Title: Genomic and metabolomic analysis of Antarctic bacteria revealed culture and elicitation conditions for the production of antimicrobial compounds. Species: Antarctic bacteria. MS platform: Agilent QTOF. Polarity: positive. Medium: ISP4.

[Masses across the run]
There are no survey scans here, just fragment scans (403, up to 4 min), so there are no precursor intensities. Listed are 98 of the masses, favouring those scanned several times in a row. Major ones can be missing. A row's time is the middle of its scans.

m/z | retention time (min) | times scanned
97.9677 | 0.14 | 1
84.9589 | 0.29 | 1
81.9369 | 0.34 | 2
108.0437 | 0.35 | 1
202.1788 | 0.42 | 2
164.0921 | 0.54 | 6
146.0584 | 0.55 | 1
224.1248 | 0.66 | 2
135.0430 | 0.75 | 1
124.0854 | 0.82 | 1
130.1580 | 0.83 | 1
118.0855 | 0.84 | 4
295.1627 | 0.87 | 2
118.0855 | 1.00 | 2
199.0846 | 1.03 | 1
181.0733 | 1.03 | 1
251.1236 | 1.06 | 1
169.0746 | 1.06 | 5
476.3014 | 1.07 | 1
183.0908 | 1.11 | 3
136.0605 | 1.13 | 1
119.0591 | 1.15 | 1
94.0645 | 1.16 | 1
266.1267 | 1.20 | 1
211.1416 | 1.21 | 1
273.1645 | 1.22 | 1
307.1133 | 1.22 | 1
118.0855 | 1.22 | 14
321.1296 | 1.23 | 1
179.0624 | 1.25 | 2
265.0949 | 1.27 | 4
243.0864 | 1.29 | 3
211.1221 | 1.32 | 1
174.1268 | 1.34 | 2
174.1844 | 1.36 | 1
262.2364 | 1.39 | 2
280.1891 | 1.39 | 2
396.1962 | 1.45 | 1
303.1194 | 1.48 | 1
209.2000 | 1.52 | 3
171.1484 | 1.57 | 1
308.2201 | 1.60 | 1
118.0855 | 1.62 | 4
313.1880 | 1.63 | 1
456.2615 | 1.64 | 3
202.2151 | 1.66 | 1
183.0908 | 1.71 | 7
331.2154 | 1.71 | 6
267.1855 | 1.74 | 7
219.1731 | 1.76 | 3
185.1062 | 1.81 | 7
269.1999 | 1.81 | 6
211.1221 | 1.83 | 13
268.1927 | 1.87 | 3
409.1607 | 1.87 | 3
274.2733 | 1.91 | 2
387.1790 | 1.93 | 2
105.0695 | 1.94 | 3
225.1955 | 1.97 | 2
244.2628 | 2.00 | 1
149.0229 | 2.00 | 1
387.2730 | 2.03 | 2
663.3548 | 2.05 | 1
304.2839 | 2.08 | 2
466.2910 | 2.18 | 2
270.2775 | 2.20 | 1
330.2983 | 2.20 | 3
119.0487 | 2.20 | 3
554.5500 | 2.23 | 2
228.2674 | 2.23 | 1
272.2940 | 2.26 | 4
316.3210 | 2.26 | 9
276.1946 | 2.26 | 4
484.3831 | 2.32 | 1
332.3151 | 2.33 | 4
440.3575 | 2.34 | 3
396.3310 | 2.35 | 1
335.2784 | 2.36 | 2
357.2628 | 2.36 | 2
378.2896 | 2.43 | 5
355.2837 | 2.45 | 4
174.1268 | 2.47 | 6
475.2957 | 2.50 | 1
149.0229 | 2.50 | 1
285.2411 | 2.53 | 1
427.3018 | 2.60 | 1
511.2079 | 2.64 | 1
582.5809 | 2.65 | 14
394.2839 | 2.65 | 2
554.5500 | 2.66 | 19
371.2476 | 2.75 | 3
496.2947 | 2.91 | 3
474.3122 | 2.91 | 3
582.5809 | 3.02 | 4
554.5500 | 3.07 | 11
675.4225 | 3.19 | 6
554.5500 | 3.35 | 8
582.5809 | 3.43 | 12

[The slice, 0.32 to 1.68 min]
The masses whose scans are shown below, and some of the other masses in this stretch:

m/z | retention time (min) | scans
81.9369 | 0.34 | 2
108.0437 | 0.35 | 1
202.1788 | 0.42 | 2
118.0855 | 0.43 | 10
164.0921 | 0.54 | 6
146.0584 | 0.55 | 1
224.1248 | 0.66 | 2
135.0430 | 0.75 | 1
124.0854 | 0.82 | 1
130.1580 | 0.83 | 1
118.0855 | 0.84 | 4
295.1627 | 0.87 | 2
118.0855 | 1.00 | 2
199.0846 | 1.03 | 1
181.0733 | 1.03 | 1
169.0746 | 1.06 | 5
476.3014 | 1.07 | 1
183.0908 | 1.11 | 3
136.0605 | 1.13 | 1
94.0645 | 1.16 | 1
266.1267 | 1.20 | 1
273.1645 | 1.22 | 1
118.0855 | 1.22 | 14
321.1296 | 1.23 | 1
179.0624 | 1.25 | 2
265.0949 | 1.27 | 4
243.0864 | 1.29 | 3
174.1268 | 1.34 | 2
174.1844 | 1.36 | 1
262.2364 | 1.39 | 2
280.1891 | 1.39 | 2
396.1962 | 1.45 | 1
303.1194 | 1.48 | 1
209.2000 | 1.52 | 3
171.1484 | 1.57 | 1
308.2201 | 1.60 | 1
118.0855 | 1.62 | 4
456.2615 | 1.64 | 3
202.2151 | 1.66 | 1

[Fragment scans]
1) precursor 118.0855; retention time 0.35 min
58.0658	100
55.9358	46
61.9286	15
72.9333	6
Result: The ion is C5H12NO2+. Confidence 0.96.
Fragment ions:
- m/z 58.0658 C3H8N+

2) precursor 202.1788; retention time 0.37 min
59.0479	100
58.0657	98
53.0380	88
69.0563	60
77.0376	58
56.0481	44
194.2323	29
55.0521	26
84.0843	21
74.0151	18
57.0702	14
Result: Likely formula C11H23NO2 ([M+H]+, ion C11H24NO2+). Confidence 0.92.
Ranked candidates for C11H23NO2 [M+H]+:
- 4-Hydroxy-1-(2-hydroxyethyl)-2,2,6,6-tetramethylpiperidine, CC1(C)CC(O)CC(C)(C)N1CCO 24%
- other 76%
Fragment ions:
- m/z 77.0376 C6H5+
- m/z 59.0479 C3H7O+
- m/z 58.0657 C3H8N+
- m/z 57.0702 C4H9+
- m/z 56.0481 C3H6N+
- m/z 53.0380 C4H5+

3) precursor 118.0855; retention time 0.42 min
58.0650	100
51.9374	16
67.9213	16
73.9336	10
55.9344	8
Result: The ion is C5H12NO2+. Confidence 0.97.
Fragment ions:
- m/z 58.0650 C3H8N+

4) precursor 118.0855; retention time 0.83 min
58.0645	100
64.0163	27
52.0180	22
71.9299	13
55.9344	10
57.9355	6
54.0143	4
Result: The ion is C5H12NO2+. Confidence 0.97.
Fragment ions:
- m/z 58.0645 C3H8N+
- m/z 52.0180 C3H2N+

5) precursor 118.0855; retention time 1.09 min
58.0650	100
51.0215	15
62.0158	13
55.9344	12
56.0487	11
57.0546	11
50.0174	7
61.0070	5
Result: The ion is C5H12NO2+. Confidence 0.91.
Fragment ions:
- m/z 58.0650 C3H8N+
- m/z 56.0487 C3H6N+
- m/z 51.0215 C4H3+

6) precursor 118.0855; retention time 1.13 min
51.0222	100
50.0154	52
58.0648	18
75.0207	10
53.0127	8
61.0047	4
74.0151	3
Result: The ion is C5H12NO2+. Confidence 0.96.
Fragment ions:
- m/z 58.0648 C3H8N+
- m/z 51.0222 C4H3+

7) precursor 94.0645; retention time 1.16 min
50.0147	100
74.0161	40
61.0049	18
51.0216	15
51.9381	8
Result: The ion is C6H8N+. Confidence 1.00.
Fragment ions:
- m/z 51.0216 C4H3+

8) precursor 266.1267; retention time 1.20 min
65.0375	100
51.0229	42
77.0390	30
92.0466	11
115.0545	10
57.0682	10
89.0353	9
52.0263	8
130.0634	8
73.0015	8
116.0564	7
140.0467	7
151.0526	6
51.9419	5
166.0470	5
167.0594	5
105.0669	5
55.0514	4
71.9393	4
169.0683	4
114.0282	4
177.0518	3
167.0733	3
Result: The ion is C16H16N3O+. Confidence 0.99.
Fragment ions:
- m/z 167.0594 C11H7N2+
- m/z 151.0526 C12H7+
- m/z 130.0634 C9H8N+
- m/z 115.0545 C9H7+
- m/z 77.0390 C6H5+
- m/z 65.0375 C5H5+
- m/z 57.0682 C4H9+
- m/z 51.0229 C4H3+

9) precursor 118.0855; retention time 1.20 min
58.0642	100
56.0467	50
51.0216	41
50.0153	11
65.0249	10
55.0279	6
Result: The ion is C5H12NO2+. Confidence 0.91.
Fragment ions:
- m/z 58.0642 C3H8N+
- m/z 51.0216 C4H3+

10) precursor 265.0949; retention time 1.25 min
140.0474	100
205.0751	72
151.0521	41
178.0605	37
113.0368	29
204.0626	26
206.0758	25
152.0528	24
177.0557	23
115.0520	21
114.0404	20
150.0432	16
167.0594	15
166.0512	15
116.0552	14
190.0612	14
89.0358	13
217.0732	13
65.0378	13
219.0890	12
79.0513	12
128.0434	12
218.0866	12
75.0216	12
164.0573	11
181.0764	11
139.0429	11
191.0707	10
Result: Likely formula C16H12N2O2 ([M+H]+, ion C16H13N2O2+). Confidence 0.95.
Ranked candidates for C16H12N2O2 [M+H]+:
- Perlolyrine, OCc1ccc(-c2nccc3c2[nH]c2ccccc23)o1 21%
- 2-(1H-indolizino[8,7-b]indol-2-yl)acetic acid, O=C(O)CC1=Cn2ccc3c4ccccc4nc-3c2C1 7%
- [2-(9H-pyrido[3,4-b]indol-1-yl)furan-3-yl]methanol, OCc1ccoc1-c1nccc2c1[nH]c1ccccc12 3%
- other 69%
Fragment ions:
- m/z 219.0890 C15H11N2+
- m/z 217.0732 C15H9N2+
- m/z 205.0751 C14H9N2+
- m/z 181.0764 C12H9N2+
- m/z 167.0594 C11H7N2+
- m/z 151.0521 C12H7+
- m/z 140.0474 C10H6N+
- m/z 113.0368 C9H5+
- m/z 89.0358 C2H5N2O2+
- m/z 65.0378 C5H5+

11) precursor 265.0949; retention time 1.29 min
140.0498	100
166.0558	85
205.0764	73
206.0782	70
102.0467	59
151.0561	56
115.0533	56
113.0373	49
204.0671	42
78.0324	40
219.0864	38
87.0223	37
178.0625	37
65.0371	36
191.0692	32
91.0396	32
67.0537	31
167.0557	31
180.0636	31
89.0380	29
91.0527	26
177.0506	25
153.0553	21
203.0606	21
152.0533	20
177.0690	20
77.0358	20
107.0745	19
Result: Likely formula C16H12N2O2 ([M+H]+, ion C16H13N2O2+). Confidence 0.91.
Ranked candidates for C16H12N2O2 [M+H]+:
- Perlolyrine, OCc1ccc(-c2nccc3c2[nH]c2ccccc23)o1 20%
- 2-(1H-indolizino[8,7-b]indol-2-yl)acetic acid, O=C(O)CC1=Cn2ccc3c4ccccc4nc-3c2C1 7%
- [2-(9H-pyrido[3,4-b]indol-1-yl)furan-3-yl]methanol, OCc1ccoc1-c1nccc2c1[nH]c1ccccc12 3%
- other 70%
Fragment ions:
- m/z 205.0764 C14H9N2+
- m/z 177.0690 C14H9+
- m/z 140.0498 C10H6N+
- m/z 115.0533 C9H7+
- m/z 113.0373 C9H5+
- m/z 91.0527 C7H7+
- m/z 89.0380 C7H5+
- m/z 78.0324 C5H4N+
- m/z 67.0537 C5H7+
- m/z 65.0371 C5H5+

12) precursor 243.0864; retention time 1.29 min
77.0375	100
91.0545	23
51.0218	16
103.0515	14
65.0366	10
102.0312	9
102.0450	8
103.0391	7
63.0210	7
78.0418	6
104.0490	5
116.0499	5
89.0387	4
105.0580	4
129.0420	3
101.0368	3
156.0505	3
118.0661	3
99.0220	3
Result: Tentative: lumichrome (C12H10N4O2, [M+H]+), Cc1cc2nc3[nH]c(=O)[nH]c(=O)c3nc2cc1C, or a close isomer.
Fragment ions:
- m/z 118.0661 C8H8N+
- m/z 116.0499 C8H6N+
- m/z 104.0490 C7H6N+
- m/z 101.0368 C8H5+
- m/z 91.0545 C7H7+
- m/z 89.0387 C7H5+
- m/z 77.0375 C6H5+
- m/z 51.0218 C4H3+

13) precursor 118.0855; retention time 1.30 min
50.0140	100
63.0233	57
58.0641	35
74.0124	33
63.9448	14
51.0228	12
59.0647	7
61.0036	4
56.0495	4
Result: The ion is C5H12NO2+. Confidence 0.98.
Fragment ions:
- m/z 58.0641 C3H8N+
- m/z 51.0228 C4H3+

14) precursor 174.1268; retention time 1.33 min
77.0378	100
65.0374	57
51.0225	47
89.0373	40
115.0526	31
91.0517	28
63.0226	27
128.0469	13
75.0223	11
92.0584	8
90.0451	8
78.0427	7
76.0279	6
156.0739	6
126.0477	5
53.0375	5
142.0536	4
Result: The ion is C12H16N+. Confidence 1.00.
Fragment ions:
- m/z 115.0526 C9H7+
- m/z 89.0373 C7H5+
- m/z 77.0378 C6H5+
- m/z 65.0374 C5H5+
- m/z 63.0226 C5H3+
- m/z 53.0375 C4H5+
- m/z 51.0225 C4H3+

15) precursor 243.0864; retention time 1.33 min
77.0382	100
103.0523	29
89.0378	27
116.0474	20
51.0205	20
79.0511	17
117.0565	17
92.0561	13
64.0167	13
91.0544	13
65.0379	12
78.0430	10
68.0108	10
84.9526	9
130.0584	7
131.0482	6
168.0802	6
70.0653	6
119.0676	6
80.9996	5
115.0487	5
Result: Tentative: lumichrome (C12H10N4O2, [M+H]+), Cc1cc2nc3[nH]c(=O)[nH]c(=O)c3nc2cc1C, or a close isomer.
Fragment ions:
- m/z 103.0523 C8H7+
- m/z 91.0544 C7H7+
- m/z 89.0378 C7H5+
- m/z 77.0382 C6H5+
- m/z 65.0379 C5H5+

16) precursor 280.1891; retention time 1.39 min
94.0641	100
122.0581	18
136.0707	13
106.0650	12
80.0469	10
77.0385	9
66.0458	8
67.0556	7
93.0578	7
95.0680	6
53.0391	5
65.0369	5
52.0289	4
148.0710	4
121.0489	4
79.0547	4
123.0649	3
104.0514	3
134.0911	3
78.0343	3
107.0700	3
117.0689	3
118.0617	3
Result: Likely formula C16H25NO3 ([M+H]+, ion C16H26NO3+). Confidence 0.91.
Fragment ions:
- m/z 122.0581 C7H8NO+
- m/z 106.0650 C7H8N+
- m/z 94.0641 C6H8N+
- m/z 77.0385 C6H5+
- m/z 67.0556 C5H7+
- m/z 65.0369 C5H5+
- m/z 53.0391 C4H5+

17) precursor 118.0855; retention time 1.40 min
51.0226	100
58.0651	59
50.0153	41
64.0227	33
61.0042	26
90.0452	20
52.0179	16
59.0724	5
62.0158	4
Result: The ion is C5H12NO2+. Confidence 0.96.
Fragment ions:
- m/z 58.0651 C3H8N+
- m/z 52.0179 C3H2N+
- m/z 51.0226 C4H3+

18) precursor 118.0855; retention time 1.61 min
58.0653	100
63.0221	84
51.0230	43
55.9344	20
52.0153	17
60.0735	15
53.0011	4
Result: The ion is C5H12NO2+. Confidence 0.98.
Fragment ions:
- m/z 58.0653 C3H8N+
- m/z 53.0011 C3HO+
- m/z 51.0230 C4H3+

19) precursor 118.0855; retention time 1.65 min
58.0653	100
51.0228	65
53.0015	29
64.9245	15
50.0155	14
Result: The ion is C5H12NO2+. Confidence 0.98.
Fragment ions:
- m/z 58.0653 C3H8N+
- m/z 53.0015 C3HO+
- m/z 51.0228 C4H3+

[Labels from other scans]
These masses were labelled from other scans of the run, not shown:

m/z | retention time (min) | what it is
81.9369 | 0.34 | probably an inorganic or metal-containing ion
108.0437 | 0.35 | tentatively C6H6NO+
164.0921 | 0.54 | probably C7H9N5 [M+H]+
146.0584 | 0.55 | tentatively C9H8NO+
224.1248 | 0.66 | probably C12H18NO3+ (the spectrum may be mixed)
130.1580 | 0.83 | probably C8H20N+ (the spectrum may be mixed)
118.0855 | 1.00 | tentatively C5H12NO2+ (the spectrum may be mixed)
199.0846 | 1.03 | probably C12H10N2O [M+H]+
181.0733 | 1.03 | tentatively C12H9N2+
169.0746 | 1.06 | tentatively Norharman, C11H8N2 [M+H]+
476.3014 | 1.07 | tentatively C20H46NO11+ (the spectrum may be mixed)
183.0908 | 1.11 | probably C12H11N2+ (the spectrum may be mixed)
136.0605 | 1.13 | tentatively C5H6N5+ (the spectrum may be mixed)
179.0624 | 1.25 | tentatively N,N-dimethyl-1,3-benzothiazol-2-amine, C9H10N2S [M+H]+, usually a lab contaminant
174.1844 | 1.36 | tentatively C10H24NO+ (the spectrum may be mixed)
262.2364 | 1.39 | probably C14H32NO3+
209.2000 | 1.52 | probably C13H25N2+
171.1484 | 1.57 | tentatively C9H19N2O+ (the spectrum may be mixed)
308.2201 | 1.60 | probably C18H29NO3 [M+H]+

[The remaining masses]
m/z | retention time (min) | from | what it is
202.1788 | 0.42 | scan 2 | probably C11H23NO2 [M+H]+
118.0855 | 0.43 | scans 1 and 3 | C5H12NO2+
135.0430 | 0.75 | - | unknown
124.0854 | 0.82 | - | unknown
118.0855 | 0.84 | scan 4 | C5H12NO2+
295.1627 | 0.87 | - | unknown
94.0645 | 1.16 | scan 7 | C6H8N+
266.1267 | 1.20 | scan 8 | C16H16N3O+
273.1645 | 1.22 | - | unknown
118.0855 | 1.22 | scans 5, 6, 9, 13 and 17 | C5H12NO2+
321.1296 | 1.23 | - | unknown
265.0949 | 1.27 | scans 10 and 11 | probably C16H12N2O2 [M+H]+
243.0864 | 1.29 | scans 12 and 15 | tentatively lumichrome or an isomer, C12H10N4O2 [M+H]+
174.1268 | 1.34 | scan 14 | C12H16N+
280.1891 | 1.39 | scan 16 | probably C16H25NO3 [M+H]+
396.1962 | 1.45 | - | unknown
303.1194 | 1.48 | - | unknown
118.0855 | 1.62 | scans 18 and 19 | C5H12NO2+
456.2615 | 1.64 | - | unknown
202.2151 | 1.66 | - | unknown